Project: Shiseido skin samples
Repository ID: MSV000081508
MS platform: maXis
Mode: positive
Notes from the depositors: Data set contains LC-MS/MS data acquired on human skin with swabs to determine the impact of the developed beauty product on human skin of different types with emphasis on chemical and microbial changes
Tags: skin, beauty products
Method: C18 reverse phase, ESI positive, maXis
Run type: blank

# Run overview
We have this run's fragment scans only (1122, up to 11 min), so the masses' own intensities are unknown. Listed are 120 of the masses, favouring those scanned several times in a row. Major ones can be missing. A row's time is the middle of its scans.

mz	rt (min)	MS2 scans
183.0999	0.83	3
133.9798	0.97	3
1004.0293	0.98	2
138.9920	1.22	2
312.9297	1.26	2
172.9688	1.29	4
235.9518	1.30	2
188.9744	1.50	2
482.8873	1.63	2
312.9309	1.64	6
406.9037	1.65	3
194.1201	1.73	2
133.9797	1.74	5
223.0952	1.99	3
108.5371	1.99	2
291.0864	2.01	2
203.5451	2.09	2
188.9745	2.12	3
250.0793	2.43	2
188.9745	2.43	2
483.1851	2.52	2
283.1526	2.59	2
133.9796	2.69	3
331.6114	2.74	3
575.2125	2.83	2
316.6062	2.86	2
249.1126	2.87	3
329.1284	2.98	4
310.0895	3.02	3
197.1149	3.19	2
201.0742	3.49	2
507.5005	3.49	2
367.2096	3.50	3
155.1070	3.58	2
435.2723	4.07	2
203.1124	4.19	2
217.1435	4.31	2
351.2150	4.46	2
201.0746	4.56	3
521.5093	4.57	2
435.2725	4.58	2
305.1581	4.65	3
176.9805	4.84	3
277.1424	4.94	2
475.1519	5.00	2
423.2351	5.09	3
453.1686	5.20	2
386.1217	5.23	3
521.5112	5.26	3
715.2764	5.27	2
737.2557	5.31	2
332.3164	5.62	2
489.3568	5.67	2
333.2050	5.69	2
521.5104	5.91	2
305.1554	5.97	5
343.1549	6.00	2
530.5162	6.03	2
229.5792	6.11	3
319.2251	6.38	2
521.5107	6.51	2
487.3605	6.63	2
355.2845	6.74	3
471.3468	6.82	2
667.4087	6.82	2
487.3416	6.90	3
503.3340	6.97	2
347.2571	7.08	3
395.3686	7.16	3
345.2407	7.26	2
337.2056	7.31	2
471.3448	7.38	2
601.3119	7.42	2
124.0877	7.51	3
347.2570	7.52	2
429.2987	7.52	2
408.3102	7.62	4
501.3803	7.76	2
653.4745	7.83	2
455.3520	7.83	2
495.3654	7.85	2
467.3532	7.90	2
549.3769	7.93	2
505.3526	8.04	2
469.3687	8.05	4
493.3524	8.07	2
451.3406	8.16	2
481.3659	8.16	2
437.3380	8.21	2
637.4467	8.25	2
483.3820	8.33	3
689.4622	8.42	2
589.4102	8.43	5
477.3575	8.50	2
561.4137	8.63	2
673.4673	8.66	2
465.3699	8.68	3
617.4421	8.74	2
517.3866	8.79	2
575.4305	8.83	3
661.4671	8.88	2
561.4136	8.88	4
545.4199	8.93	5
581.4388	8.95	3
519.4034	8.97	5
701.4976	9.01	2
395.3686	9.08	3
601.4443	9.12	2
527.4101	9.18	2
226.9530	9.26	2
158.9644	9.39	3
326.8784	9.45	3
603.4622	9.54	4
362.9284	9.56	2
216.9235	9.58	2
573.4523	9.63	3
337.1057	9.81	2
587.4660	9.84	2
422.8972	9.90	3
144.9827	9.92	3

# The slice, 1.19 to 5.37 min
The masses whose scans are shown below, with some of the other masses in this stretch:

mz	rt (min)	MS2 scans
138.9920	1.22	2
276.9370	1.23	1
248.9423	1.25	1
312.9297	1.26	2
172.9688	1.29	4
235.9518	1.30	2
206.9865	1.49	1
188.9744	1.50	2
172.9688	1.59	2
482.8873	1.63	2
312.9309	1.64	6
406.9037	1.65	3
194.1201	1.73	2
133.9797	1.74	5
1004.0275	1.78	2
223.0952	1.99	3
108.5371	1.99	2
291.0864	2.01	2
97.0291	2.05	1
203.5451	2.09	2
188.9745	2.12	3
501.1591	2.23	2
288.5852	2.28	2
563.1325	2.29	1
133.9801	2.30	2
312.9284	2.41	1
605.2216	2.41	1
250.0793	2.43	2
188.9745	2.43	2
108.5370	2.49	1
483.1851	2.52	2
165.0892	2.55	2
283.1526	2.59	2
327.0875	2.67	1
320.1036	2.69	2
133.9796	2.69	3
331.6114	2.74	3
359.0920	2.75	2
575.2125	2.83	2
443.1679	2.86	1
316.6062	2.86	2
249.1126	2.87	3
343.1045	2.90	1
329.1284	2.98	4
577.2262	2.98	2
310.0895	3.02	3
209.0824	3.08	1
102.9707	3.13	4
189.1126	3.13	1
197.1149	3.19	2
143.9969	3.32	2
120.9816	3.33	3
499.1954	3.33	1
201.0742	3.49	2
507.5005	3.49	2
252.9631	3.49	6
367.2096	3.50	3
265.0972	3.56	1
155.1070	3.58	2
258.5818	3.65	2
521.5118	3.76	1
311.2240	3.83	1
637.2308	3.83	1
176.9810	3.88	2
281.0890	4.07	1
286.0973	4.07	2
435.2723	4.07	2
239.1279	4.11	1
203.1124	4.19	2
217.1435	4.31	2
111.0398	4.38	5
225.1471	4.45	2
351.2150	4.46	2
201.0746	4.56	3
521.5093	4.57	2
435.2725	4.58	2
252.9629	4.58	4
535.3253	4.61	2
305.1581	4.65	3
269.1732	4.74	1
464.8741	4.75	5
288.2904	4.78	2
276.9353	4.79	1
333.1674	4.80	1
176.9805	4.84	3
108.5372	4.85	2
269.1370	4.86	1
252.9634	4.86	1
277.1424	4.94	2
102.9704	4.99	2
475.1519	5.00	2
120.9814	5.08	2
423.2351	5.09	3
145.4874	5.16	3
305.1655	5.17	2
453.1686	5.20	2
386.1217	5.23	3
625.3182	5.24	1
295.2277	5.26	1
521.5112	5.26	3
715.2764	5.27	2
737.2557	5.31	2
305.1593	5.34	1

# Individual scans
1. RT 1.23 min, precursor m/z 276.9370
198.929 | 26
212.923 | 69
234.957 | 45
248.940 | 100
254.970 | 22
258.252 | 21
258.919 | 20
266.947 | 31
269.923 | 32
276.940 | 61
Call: Losses from the precursor: CO to 248.940. Formula: undetermined. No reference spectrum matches.

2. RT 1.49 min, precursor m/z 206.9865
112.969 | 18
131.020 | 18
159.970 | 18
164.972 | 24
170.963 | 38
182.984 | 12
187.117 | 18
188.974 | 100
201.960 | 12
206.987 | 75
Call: Reads as inorganic or metal-containing ion. A better scan would help confirm this. (p = 0.77)

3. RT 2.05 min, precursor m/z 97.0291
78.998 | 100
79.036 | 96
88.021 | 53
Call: Tentative composition C5H5O2+. May be an in-source fragment.

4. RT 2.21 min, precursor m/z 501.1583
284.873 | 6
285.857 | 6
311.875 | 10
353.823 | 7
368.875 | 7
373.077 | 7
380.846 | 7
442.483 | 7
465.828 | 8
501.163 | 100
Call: Ion formula C20H30NaO13+; adduct and structure open. Another ion of the same compound would help confirm this.

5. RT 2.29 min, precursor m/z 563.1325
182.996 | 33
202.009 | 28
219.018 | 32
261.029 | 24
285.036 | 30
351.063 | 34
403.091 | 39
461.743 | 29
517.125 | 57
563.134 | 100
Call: Losses from the precursor: CH2O2 to 517.125. Formula: undetermined. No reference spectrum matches.

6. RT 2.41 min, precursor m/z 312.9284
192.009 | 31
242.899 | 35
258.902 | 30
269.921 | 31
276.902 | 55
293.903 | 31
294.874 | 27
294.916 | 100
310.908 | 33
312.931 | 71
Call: Losses from the precursor: H2O to 294.916, HNCO to 269.921. Formula: undetermined. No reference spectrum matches.

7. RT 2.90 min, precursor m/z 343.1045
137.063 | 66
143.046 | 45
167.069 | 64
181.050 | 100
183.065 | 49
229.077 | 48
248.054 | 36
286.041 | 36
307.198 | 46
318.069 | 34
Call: Tentative composition C15H19O9+. A better scan would help confirm this. Some main peaks are unassigned, so the spectrum may be mixed.

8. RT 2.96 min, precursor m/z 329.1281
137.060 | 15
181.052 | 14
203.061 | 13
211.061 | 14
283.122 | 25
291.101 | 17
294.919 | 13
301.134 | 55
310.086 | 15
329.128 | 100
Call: Tentative composition C21H17N2O2+. A better scan would help confirm this.

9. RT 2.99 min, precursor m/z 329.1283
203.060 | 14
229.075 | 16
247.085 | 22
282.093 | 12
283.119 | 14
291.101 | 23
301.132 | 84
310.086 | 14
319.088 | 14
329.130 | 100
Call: Likely formula C21H16N2O2 ([M+H]+, ion C21H17N2O2+). A better scan would help confirm this. (p = 0.70).
Fragment ions:
- 229.075 C16H9N2+
- 247.085 C16H11N2O+ (C5H6O lost)
- 282.093 C20H12NO+ (CH5NO lost)
- 301.132 C20H17N2O+ (CO lost)
- 329.130 precursor

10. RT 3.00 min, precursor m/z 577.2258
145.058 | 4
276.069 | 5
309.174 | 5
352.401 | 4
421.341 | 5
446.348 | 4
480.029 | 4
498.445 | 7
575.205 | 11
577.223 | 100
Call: Tentative composition C27H38NaO12+. Another ion of the same compound would help confirm this.

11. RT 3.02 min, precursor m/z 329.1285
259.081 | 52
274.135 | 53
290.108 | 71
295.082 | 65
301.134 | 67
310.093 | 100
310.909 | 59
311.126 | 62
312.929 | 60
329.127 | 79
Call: Tentative composition C21H17N2O2+. A better scan would help confirm this. Some main peaks are unassigned, so the spectrum may be mixed.

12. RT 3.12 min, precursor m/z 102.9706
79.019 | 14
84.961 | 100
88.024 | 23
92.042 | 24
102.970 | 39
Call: Reads as inorganic or metal-containing ion. A better scan would help confirm this. (p = 0.78)

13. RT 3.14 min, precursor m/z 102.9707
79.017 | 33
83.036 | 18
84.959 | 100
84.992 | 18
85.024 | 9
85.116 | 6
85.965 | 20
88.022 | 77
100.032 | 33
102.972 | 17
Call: Reads as inorganic or metal-containing ion. A better scan would help confirm this. (p = 0.57)

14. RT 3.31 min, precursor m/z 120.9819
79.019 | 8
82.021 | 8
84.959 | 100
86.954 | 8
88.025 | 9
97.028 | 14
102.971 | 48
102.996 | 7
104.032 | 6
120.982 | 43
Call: Reads as inorganic or metal-containing ion. A better scan would help confirm this. (p = 0.75)

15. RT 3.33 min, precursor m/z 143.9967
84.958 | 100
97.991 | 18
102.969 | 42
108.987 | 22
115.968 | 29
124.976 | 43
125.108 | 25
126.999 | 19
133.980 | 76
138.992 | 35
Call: Reads as inorganic or metal-containing ion. (p = 0.80)

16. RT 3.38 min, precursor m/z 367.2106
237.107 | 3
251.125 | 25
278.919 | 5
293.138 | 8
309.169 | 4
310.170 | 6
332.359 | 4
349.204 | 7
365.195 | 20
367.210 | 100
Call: Tentative formulas, best first: C20H31O6+ 0.82. Top candidate: [M+H]+ of C20H30O6. Under C20H31O6+: fragment formulas: 349.204 C20H29O5+, 309.169 C17H25O5+, 293.138 C16H21O5+, 251.125 C14H19O4+. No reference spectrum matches.

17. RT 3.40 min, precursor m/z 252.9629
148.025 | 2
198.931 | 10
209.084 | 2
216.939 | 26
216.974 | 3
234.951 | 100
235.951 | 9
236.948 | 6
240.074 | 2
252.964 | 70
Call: Reads as inorganic or metal-containing ion. (p = 0.80)

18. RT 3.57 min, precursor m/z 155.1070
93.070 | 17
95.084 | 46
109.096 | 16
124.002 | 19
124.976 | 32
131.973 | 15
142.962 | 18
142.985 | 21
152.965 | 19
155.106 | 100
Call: Likely formula C9H14O2 ([M+H]+, ion C9H15O2+). Some main peaks are unassigned, so the spectrum may be mixed.

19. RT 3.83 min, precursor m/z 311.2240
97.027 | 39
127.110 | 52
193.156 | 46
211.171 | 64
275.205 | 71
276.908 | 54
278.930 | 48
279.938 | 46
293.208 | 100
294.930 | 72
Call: Tentative composition C18H31O4+. A better scan would help confirm this. Some main peaks are unassigned, so the spectrum may be mixed.

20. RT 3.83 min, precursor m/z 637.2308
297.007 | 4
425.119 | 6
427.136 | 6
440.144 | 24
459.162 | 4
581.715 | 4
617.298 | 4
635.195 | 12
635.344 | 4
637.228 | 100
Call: Tentative composition C32H38NaO12+. A better scan would help confirm this. (p = 0.67).
Possible structures for C32H38O12 [M+Na]+ (probability):
- buddlenol C, COc1cc(C(O)C(CO)Oc2c(OC)cc(C3OCC4C(c5cc(OC)c(O)c(OC)c5)OCC34)cc2OC)ccc1O, p=0.09
- COc1ccc(C(O)C(CO)Oc2c(OC)cc(C3OCC4C(c5cc(OC)c(O)c(OC)c5)OCC34)cc2OC)cc1O, p=0.04
- COc1cc(C(O)C(CO)Oc2c(OC)cc(C3OC(c4cc(OC)c(O)c(OC)c4)C4COCC34)cc2OC)ccc1O, p=0.04
- COc1cc(C(O)C(OC)Oc2c(OC)cc(C3OCC4C(c5cc(OC)c(O)c(OC)c5)OCC34)cc2OC)ccc1O, p=0.03
- other, p=0.80

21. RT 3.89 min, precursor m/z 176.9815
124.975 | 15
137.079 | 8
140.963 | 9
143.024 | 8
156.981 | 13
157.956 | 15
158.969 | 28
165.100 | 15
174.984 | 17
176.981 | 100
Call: Reads as inorganic or metal-containing ion. A better scan would help confirm this. (p = 0.78)

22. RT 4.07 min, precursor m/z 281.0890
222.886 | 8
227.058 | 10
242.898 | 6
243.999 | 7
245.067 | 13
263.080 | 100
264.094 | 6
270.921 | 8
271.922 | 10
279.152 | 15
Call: Losses from the precursor: H2O to 263.080, 2 H2O to 245.067, 3 H2O to 227.058. Tentative formulas, best first: C9H18N2O6P+ 0.55; C11H13N4O5+ 0.10. Top candidate: [M+H]+ of C9H17N2O6P. Under C9H18N2O6P+: fragments: 263.080 C9H16N2O5P+, 245.067 C9H14N2O4P+, 227.058 C9H12N2O3P+. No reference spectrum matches.

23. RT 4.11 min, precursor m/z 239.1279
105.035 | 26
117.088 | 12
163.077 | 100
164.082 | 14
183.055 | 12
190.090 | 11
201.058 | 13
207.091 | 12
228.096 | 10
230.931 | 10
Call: Tentative composition C13H19O4+. (p = 0.68).
Fragment ions:
- 105.035 C7H5O+
- 163.077 C10H11O2+ (C3H8O2 lost)
Possible structures for C13H18O4 [M+H]+ (probability):
- 1-(2-hydroxypropoxy)propan-2-yl benzoate, CC(O)COCC(C)OC(=O)c1ccccc1, p=0.38
- 1-(1-hydroxypropan-2-yloxy)propan-2-yl benzoate, CC(CO)OCC(C)OC(=O)c1ccccc1, p=0.08
- other, p=0.54

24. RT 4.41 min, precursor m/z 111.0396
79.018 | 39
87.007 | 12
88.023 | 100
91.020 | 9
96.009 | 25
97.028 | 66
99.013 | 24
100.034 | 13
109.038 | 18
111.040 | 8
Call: Formula: undetermined. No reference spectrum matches.

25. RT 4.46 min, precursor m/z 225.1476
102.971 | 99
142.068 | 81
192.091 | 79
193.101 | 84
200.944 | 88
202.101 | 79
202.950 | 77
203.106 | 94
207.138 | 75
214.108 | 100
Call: Losses from the precursor: H2O to 207.138. Formula: undetermined. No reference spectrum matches.

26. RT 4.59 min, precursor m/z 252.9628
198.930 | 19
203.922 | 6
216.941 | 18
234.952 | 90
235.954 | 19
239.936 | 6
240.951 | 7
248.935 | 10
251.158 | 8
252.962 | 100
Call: Reads as inorganic or metal-containing ion. (p = 0.80)

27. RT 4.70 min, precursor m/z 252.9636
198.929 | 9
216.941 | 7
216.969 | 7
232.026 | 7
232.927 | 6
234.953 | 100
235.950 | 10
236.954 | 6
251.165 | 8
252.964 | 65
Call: Reads as inorganic or metal-containing ion. A better scan would help confirm this. (p = 0.78)

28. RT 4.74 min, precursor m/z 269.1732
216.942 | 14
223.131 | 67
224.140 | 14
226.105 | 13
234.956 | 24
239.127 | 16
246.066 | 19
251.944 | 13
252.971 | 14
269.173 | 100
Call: Losses from the precursor: C2H6O to 223.131. Formula: undetermined. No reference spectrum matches.

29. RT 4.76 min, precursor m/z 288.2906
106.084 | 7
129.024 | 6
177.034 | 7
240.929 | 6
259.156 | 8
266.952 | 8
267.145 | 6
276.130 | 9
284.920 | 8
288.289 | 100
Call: Tentative composition C17H38NO2+. A better scan would help confirm this.

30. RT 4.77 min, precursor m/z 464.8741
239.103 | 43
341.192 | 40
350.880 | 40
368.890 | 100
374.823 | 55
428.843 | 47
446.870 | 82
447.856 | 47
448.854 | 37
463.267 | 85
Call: Formula: undetermined. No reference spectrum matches.

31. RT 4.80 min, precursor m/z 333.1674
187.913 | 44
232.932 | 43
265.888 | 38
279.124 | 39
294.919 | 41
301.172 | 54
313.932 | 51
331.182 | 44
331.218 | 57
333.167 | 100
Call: Tentative composition C17H26NaO5+. Another ion of the same compound would help confirm this. Some main peaks are unassigned, so the spectrum may be mixed.

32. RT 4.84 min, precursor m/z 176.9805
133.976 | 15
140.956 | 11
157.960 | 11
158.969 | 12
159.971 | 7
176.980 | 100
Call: Reads as inorganic or metal-containing ion. A better scan would help confirm this. (p = 0.76)

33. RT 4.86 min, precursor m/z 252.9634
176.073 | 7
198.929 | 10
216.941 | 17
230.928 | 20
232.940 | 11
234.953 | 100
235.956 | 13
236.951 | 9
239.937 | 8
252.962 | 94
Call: Reads as inorganic or metal-containing ion. (p = 0.80)

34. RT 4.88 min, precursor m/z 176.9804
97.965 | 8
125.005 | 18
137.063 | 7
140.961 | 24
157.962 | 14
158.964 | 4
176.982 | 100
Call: Reads as inorganic or metal-containing ion. A better scan would help confirm this. (p = 0.75)

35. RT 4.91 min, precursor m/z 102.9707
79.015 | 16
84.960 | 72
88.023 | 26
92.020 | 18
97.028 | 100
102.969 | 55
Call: Reads as inorganic or metal-containing ion. A better scan would help confirm this. (p = 0.76)

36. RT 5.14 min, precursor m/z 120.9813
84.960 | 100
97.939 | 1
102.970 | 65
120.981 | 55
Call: Reads as inorganic or metal-containing ion. A better scan would help confirm this. (p = 0.73)

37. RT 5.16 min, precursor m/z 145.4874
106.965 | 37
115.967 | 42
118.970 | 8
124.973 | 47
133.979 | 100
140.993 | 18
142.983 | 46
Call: Reads as inorganic or metal-containing ion. (p = 0.80)

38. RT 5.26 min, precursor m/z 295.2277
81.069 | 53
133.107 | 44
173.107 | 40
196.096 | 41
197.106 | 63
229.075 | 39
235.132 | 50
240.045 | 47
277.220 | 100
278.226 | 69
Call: Ion formula C18H31O3+; adduct and structure open. A better scan would help confirm this. Some main peaks are unassigned, so the spectrum may be mixed.

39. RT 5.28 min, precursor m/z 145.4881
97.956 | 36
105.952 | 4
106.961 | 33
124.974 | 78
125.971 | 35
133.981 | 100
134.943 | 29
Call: Reads as inorganic or metal-containing ion. A better scan would help confirm this. (p = 0.73)

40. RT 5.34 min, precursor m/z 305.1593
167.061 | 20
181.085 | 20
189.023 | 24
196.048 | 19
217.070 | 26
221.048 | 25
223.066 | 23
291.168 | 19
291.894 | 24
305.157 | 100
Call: Formula: undetermined. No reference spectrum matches.

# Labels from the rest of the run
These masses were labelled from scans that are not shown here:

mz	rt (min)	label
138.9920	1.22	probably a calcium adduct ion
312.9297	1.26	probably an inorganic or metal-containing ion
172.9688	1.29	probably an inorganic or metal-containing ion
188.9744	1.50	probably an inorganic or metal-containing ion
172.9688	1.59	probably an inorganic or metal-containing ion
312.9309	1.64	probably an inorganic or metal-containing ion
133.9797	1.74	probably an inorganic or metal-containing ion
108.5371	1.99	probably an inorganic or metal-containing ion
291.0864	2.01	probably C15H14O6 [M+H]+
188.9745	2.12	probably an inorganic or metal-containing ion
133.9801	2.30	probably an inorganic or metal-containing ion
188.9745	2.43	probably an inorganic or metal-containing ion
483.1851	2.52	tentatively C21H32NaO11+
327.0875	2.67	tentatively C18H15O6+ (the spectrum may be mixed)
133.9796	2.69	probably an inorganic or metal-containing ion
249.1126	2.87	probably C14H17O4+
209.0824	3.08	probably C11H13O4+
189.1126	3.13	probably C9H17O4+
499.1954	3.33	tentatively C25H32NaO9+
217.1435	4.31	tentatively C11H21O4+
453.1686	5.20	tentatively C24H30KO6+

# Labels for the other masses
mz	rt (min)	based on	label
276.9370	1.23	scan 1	unknown
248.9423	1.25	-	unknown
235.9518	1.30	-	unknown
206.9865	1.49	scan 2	probably an inorganic or metal-containing ion
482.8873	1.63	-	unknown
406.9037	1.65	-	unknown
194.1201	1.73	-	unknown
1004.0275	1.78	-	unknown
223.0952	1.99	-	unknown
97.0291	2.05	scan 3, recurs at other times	tentatively C5H5O2+ (perhaps background, or a peak's tail)
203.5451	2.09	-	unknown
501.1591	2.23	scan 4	probably C20H30NaO13+
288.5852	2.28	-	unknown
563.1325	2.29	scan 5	unknown
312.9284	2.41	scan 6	unknown
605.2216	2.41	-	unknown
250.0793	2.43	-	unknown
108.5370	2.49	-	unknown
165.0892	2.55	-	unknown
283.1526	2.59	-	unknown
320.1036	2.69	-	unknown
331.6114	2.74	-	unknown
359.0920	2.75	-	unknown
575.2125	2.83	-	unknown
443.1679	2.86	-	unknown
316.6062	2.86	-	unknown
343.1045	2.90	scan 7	tentatively C15H19O9+ (the spectrum may be mixed)
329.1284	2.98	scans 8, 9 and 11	probably C21H16N2O2 [M+H]+
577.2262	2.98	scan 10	tentatively C27H38NaO12+
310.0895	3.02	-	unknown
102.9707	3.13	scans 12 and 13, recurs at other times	probably an inorganic or metal-containing ion (perhaps background, or a peak's tail)
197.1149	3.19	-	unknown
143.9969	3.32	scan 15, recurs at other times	probably an inorganic or metal-containing ion (perhaps background, or a peak's tail)
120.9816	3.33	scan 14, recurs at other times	probably an inorganic or metal-containing ion (perhaps background, or a peak's tail)
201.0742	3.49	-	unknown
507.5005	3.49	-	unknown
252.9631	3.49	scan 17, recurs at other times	probably an inorganic or metal-containing ion (perhaps background, or a peak's tail)
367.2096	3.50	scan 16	unknown
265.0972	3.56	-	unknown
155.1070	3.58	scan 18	probably C9H14O2 [M+H]+ (the spectrum may be mixed)
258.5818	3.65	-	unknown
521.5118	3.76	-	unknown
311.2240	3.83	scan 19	tentatively C18H31O4+ (the spectrum may be mixed)
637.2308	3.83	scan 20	tentatively C32H38NaO12+
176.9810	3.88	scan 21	probably an inorganic or metal-containing ion
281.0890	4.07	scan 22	unknown
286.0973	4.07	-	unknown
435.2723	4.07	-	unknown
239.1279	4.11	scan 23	tentatively C13H19O4+
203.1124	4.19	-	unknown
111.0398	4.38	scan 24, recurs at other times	unknown (perhaps background, or a peak's tail)
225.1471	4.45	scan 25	unknown
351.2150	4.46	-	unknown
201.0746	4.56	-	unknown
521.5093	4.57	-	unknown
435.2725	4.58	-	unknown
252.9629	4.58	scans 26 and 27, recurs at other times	probably an inorganic or metal-containing ion (perhaps background, or a peak's tail)
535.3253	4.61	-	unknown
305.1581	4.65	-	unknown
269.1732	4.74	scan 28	unknown
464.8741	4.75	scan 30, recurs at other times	unknown (perhaps background, or a peak's tail)
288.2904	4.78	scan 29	tentatively C17H38NO2+
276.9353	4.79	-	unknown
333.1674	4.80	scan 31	tentatively C17H26NaO5+ (the spectrum may be mixed)
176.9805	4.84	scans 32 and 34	probably an inorganic or metal-containing ion
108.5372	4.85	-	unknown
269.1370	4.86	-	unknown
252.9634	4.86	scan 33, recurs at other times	probably an inorganic or metal-containing ion (perhaps background, or a peak's tail)
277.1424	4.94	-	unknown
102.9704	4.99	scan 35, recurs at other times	probably an inorganic or metal-containing ion (perhaps background, or a peak's tail)
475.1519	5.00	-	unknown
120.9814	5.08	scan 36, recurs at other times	probably an inorganic or metal-containing ion (perhaps background, or a peak's tail)
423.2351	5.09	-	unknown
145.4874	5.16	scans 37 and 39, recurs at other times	probably an inorganic or metal-containing ion (perhaps background, or a peak's tail)
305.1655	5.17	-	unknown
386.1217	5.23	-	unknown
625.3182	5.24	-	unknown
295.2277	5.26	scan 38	probably C18H31O3+ (the spectrum may be mixed)
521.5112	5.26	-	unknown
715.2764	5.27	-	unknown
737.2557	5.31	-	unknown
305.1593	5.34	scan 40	unknown